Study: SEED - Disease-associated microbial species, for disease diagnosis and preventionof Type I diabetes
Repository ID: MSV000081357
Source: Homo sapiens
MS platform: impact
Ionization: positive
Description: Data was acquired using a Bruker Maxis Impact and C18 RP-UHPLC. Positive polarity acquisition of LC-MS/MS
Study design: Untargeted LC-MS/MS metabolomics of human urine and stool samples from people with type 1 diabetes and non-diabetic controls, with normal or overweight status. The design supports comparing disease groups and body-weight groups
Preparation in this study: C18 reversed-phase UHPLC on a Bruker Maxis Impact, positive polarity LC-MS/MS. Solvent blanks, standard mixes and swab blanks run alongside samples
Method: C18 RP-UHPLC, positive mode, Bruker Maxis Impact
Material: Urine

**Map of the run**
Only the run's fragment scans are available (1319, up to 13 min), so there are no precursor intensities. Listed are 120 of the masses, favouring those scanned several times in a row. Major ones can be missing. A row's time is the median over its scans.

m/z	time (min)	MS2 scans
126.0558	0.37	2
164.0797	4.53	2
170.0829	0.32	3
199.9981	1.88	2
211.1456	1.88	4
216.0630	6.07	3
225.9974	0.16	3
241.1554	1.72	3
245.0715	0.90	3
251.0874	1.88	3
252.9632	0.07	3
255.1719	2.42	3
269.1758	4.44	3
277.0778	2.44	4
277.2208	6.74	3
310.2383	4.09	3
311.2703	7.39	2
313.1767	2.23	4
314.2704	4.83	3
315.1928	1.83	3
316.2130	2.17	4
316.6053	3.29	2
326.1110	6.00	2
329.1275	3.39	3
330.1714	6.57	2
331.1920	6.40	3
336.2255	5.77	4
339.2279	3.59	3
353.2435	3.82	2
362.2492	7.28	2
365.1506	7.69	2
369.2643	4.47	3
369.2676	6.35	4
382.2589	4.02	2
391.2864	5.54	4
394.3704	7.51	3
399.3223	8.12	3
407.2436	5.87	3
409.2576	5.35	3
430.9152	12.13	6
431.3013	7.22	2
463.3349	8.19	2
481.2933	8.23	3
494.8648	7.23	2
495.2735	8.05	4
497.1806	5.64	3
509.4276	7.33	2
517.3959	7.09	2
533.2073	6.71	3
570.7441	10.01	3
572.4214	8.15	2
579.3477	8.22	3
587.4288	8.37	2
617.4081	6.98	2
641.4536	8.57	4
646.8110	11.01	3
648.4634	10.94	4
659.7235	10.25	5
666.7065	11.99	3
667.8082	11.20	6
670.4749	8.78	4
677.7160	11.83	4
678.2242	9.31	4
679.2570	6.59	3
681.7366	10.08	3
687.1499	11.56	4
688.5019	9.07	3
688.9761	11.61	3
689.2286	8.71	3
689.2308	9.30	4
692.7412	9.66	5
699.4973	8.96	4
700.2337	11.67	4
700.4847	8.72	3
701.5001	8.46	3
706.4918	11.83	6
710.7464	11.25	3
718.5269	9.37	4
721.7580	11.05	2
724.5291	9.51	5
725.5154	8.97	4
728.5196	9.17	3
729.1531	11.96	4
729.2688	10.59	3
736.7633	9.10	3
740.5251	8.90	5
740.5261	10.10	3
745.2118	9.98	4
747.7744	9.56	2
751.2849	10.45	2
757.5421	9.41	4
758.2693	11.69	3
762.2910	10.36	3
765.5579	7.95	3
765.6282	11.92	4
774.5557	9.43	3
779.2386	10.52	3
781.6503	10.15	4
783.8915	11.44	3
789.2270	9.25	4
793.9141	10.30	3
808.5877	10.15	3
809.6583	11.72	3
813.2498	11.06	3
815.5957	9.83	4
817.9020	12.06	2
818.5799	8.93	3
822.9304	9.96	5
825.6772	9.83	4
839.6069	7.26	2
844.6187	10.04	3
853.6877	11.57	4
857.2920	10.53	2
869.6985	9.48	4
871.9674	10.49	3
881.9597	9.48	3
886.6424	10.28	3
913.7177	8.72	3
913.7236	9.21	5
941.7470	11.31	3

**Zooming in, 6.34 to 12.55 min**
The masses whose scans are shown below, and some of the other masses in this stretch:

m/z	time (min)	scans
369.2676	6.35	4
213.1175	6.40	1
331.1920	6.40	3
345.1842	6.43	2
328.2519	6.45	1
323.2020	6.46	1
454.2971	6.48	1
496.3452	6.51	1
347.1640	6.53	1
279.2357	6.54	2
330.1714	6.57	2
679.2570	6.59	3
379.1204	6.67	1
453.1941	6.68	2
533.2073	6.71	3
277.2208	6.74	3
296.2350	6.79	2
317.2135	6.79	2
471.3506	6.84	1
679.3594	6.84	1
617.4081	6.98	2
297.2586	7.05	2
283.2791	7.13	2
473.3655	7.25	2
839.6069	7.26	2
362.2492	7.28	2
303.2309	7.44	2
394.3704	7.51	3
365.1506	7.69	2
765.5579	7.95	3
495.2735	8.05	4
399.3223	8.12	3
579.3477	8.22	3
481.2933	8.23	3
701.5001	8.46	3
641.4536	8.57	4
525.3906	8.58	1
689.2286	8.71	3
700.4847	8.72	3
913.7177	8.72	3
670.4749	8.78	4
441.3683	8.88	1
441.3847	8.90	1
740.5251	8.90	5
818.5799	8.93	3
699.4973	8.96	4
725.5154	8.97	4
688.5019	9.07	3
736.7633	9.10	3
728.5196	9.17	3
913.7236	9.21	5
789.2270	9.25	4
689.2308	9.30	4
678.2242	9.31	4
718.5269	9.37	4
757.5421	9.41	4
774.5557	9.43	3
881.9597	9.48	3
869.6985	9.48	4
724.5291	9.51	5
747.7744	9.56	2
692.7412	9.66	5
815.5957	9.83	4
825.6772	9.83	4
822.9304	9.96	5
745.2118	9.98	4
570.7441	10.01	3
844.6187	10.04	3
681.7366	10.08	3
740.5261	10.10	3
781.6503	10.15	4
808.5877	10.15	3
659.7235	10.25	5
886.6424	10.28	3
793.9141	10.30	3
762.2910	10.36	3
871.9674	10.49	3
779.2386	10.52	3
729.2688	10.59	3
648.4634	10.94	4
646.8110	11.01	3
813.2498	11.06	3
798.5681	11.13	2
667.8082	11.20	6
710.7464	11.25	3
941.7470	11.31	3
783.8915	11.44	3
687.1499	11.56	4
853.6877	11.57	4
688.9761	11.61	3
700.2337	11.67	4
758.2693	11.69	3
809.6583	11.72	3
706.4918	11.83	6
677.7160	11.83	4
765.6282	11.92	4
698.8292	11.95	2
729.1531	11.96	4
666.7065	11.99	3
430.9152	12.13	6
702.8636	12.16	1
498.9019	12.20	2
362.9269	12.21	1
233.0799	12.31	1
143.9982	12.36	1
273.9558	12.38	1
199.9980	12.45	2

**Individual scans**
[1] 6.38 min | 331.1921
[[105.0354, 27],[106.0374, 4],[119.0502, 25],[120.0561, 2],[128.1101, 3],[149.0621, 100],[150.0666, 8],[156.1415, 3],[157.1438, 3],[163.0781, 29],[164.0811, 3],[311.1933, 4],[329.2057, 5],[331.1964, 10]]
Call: Ion formula probably C20H27O4+. This scan alone may not settle the call. Some main peaks are unassigned, so the spectrum may be mixed.

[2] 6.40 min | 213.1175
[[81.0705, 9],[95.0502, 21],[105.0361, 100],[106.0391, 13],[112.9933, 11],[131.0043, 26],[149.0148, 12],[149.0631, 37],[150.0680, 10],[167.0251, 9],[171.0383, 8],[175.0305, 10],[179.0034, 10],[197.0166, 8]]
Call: Low-mass fragments fit 81.0705 C6H9+.

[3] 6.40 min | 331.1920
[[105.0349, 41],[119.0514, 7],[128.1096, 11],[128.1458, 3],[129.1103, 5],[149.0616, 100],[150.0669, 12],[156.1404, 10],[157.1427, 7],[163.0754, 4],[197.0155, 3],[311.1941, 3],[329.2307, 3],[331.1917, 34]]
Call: Ion formula probably C20H27O4+. This scan alone may not settle the call.

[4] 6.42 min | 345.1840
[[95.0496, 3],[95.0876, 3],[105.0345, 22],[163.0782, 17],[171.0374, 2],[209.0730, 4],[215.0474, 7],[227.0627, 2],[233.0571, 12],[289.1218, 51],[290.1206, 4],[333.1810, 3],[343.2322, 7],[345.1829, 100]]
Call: Neutral losses: C4H8 to 289.1218. Ion formula probably C15H31NaO5P+. This scan alone may not settle the call.

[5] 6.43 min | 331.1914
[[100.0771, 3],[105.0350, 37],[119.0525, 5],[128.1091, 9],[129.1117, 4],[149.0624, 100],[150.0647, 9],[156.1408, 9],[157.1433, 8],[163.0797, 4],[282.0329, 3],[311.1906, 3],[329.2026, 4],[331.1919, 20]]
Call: Ion formula probably C20H27O4+. This scan alone may not settle the call. Some main peaks are unassigned, so the spectrum may be mixed.

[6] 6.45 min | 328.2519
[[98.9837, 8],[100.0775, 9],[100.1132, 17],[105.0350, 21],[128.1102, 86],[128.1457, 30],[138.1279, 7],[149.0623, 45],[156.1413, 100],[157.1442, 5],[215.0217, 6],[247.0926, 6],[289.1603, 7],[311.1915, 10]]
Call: Low-mass fragments fit 100.1132 C6H14N+, 100.0775 C5H10NO+.

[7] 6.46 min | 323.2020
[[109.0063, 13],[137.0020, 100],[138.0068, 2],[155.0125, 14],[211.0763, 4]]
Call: Ion formula probably C15H32O5P+. This scan alone may not settle the call. Some main peaks are unassigned, so the spectrum may be mixed.

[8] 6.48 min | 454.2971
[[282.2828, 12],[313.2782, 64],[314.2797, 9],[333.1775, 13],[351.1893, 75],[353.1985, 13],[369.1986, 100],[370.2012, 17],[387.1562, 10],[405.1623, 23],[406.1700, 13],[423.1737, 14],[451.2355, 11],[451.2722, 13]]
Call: Neutral losses: C2H8NO4P to 313.2782. Composition C21H45NO7P+; not identified further. This scan alone may not settle the call. Some main peaks are unassigned, so the spectrum may be mixed.

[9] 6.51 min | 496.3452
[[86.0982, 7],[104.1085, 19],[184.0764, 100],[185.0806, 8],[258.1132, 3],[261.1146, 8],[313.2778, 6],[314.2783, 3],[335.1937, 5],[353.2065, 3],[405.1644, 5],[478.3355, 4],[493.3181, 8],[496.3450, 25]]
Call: Composition C24H51NO7P+; not identified further.

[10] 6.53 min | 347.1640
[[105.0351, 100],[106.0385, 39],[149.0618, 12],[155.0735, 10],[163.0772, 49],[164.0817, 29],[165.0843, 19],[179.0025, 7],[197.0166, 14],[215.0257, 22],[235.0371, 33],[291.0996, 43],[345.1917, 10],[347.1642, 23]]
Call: Neutral losses: C4H8 to 291.0996. Candidate ion formulas, none certain: C15H27N2O5S+, score 0.08.

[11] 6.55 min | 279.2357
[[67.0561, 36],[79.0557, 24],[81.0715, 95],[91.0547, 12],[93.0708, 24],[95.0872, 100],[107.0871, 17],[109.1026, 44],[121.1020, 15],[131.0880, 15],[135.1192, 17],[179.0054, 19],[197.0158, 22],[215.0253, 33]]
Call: Likely the lipid FA 18:3 (C18H30O2, [M+H]+).

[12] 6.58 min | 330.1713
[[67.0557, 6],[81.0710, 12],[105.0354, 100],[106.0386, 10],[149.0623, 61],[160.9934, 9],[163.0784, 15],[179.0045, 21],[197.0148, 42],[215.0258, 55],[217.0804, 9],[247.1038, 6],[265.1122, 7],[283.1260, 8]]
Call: Low-mass fragments fit 81.0710 C6H9+, 67.0557 C5H7+.

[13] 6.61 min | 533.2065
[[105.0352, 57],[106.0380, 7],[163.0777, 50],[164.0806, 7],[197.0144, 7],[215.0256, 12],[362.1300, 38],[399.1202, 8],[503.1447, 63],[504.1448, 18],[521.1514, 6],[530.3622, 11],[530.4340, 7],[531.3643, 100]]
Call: Ion formula probably C26H26FN8O4+. This spectrum alone may not be enough to confirm it.

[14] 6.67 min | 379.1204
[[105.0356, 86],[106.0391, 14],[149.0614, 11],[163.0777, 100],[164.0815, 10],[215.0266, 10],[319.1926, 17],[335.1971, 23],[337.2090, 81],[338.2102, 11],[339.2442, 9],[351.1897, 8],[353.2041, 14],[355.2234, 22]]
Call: Ion formula probably C20H20NaO6+. This scan alone may not settle the call. Some main peaks are unassigned, so the spectrum may be mixed.

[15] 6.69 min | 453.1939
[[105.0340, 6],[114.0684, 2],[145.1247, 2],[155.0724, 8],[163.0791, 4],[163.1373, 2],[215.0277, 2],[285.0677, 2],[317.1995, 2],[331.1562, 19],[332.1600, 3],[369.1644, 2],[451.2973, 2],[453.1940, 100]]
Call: Ion formula probably C24H30NaO7+. This scan alone may not settle the call.
Ranked candidates for C24H30O7 [M+Na]+: CC(COCCOCCOCC(C)OC(=O)c1ccccc1)OC(=O)c1ccccc1 (16%); not listed (84%)

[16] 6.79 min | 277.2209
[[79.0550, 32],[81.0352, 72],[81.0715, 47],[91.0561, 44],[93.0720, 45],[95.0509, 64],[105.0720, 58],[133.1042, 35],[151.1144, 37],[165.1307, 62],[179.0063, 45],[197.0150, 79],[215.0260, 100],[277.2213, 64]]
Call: Low-mass fragments fit 95.0509 C6H7O+, 81.0715 C6H9+, 81.0352 C5H5O+.

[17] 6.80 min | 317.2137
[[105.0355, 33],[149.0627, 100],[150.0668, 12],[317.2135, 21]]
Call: Candidate ion formulas, none certain: C17H33O3S+, score 0.70.

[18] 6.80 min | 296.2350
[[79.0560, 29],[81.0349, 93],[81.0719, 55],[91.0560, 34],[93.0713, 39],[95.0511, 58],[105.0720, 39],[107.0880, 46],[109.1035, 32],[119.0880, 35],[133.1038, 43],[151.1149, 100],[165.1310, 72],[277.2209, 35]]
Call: Low-mass fragments fit 95.0511 C6H7O+, 93.0713 C7H9+, 79.0560 C6H7+.

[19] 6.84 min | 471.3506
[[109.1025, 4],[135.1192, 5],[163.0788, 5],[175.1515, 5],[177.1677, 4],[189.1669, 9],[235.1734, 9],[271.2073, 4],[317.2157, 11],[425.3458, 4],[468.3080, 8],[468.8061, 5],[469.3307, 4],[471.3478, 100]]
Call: Neutral losses: CH2O2 to 425.3458. Composition C30H47O4+; not identified further. This scan alone may not settle the call.

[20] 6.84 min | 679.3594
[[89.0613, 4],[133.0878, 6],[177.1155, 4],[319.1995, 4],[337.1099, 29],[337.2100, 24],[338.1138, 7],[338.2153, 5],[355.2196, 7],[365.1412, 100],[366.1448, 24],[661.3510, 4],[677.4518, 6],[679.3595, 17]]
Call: Candidate ion formulas, none certain: C38H51N2O9+, score 0.17.

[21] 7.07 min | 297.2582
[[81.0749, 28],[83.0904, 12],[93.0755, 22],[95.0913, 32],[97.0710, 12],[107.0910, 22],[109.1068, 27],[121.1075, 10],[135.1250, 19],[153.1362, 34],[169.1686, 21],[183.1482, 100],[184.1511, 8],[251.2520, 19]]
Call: Neutral losses: CH2O2 to 251.2520.

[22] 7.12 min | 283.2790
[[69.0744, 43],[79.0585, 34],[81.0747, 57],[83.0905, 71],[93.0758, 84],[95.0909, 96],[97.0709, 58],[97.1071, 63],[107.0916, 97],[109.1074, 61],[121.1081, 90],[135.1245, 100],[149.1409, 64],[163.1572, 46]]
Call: Unassigned.

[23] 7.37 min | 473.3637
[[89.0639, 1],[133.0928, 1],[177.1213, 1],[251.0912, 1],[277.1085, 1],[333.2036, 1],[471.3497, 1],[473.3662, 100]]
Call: Ion formula probably C30H49O4+.

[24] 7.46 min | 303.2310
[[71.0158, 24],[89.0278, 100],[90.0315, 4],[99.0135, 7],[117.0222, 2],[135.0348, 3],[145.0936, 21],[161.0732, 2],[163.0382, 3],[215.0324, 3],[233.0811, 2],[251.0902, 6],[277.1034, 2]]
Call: Ion formula probably C18H32NaO2+. This ion alone may not settle the call. Some main peaks are unassigned, so the spectrum may be mixed.

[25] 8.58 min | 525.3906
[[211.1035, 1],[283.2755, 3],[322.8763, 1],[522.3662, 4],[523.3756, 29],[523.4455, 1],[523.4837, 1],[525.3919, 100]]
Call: Candidate ion formulas, none certain: C29H53N2O6+, score 0.10.

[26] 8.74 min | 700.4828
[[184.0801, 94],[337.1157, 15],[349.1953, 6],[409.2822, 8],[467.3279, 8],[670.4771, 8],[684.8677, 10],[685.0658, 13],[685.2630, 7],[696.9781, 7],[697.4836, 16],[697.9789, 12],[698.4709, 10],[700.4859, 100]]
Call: Ion formula probably C36H72NNaO8P+. This scan alone may not settle the call.

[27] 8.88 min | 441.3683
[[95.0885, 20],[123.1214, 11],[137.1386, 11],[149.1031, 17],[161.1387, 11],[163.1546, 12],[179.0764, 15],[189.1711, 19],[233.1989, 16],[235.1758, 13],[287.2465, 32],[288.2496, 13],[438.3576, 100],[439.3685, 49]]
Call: Ion formula probably C30H49O2+. This scan alone may not settle the call.

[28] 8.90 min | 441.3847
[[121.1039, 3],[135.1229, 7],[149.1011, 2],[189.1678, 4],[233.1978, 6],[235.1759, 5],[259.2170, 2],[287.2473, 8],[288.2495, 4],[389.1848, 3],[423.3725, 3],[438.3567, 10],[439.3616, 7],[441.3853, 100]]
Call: Neutral losses: H2O to 423.3725. Ion formula probably C29H49N2O+.

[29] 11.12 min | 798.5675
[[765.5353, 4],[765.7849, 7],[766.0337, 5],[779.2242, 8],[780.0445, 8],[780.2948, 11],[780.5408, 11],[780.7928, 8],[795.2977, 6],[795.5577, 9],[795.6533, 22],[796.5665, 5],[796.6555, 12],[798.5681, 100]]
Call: No confident match or formula.

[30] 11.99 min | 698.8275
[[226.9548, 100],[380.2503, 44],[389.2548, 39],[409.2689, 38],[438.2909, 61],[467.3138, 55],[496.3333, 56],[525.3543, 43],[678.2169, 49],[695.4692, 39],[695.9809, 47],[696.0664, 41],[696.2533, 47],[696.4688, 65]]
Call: Likely inorganic or metal-containing ion. This scan alone may not settle the call.

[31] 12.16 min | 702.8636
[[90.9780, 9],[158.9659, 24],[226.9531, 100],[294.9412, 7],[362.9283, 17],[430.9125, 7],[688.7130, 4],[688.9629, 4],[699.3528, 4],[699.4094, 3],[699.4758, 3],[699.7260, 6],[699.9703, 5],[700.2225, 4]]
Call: Likely salt cluster ion.

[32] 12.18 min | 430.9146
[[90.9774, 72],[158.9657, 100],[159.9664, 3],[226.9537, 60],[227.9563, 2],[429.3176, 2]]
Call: Likely salt cluster ion.

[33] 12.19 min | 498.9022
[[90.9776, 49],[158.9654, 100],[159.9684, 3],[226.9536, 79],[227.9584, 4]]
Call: Likely salt cluster ion.

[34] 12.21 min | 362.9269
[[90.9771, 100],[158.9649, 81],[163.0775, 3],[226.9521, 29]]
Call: Likely salt cluster ion.

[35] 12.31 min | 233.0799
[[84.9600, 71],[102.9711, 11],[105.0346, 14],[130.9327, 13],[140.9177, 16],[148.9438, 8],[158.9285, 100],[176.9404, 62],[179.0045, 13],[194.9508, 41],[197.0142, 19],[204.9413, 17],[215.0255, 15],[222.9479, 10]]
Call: Likely inorganic or metal-containing ion.

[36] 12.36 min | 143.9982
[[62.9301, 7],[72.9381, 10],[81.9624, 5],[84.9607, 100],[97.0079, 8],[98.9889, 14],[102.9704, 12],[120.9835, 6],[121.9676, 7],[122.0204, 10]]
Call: Likely inorganic or metal-containing ion.

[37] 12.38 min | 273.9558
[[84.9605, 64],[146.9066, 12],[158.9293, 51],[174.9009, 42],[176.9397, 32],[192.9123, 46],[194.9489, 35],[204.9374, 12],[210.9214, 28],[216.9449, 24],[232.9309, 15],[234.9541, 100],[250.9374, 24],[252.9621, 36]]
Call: Likely inorganic or metal-containing ion.

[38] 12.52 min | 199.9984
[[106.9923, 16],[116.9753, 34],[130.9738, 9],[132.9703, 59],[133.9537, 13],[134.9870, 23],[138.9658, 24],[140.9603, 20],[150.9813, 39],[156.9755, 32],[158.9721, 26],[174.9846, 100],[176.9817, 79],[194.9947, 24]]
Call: Likely inorganic or metal-containing ion.

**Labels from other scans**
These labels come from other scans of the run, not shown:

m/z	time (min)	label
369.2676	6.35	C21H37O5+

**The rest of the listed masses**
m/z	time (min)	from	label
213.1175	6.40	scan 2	no label
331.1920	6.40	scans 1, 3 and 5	tentatively C20H27O4+ (the spectrum may be mixed)
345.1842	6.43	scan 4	tentatively C15H31NaO5P+
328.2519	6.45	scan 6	no label
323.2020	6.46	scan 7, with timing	tentatively C15H32O5P+ (the spectrum may be mixed), though it may just be [M+2Na-H]+ of the molecule that gives 279.2357 (likely FA 18:3)
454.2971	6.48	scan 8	probably C21H45NO7P+ (the spectrum may be mixed)
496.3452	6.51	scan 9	C24H51NO7P+
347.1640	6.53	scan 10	no label
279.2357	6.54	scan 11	likely FA 18:3, C18H30O2 [M+H]+
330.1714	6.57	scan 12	no label
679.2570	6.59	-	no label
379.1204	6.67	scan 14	tentatively C20H20NaO6+ (the spectrum may be mixed)
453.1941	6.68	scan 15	tentatively C24H30NaO7+
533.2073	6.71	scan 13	tentatively C26H26FN8O4+
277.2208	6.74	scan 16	no label
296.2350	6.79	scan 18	no label
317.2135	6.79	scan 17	no label
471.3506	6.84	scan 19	probably C30H47O4+
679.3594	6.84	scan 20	no label
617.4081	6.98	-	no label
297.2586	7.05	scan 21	no label
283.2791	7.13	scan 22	no label
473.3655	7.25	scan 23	tentatively C30H49O4+
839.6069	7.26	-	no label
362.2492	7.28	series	likely a PEG-type polymer or detergent, in a series 44.026 Da apart in neutral mass
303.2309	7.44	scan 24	tentatively C18H32NaO2+ (the spectrum may be mixed)
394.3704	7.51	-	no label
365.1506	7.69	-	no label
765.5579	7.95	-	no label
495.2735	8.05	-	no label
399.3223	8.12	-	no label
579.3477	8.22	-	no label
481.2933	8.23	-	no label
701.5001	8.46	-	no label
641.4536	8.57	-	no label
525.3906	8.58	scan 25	no label
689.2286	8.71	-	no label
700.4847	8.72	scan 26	tentatively C36H72NNaO8P+
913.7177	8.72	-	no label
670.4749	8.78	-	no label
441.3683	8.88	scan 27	tentatively C30H49O2+
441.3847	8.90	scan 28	tentatively C29H49N2O+
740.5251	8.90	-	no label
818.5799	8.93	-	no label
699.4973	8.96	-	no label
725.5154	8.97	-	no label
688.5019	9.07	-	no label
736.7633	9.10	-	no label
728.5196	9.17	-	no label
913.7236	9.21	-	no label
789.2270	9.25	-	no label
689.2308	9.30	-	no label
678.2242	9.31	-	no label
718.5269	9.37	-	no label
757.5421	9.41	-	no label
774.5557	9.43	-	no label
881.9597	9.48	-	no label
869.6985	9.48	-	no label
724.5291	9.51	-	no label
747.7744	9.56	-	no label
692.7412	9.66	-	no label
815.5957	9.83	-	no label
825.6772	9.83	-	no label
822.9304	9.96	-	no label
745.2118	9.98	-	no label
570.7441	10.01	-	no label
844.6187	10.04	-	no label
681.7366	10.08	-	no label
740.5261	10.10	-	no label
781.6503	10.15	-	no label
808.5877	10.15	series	likely a PEG-type polymer or detergent, in a series 44.026 Da apart in neutral mass
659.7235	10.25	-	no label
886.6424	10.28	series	likely a PEG-type polymer or detergent, in a series 44.026 Da apart in neutral mass
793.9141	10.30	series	likely a PEG-type polymer or detergent, in a series 44.026 Da apart in neutral mass
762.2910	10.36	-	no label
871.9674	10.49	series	likely a PEG-type polymer or detergent, in a series 44.026 Da apart in neutral mass
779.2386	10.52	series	likely a PEG-type polymer or detergent, in a series 44.026 Da apart in neutral mass
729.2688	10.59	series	likely a PEG-type polymer or detergent, in a series 44.026 Da apart in neutral mass
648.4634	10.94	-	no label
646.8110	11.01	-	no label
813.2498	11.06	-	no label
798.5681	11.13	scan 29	no label
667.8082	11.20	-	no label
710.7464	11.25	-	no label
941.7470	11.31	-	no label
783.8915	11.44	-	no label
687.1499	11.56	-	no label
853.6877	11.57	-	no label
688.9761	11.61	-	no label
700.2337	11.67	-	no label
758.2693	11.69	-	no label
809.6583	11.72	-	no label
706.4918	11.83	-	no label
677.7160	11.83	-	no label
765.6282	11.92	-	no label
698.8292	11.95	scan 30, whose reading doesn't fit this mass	no label
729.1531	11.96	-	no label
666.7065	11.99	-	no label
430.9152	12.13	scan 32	probably a salt cluster ion
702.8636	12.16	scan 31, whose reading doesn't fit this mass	no label
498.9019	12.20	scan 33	probably a salt cluster ion
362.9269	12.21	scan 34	probably a salt cluster ion
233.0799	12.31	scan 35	probably an inorganic or metal-containing ion
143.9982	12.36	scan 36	probably an inorganic or metal-containing ion
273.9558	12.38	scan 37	probably an inorganic or metal-containing ion
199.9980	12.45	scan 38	probably an inorganic or metal-containing ion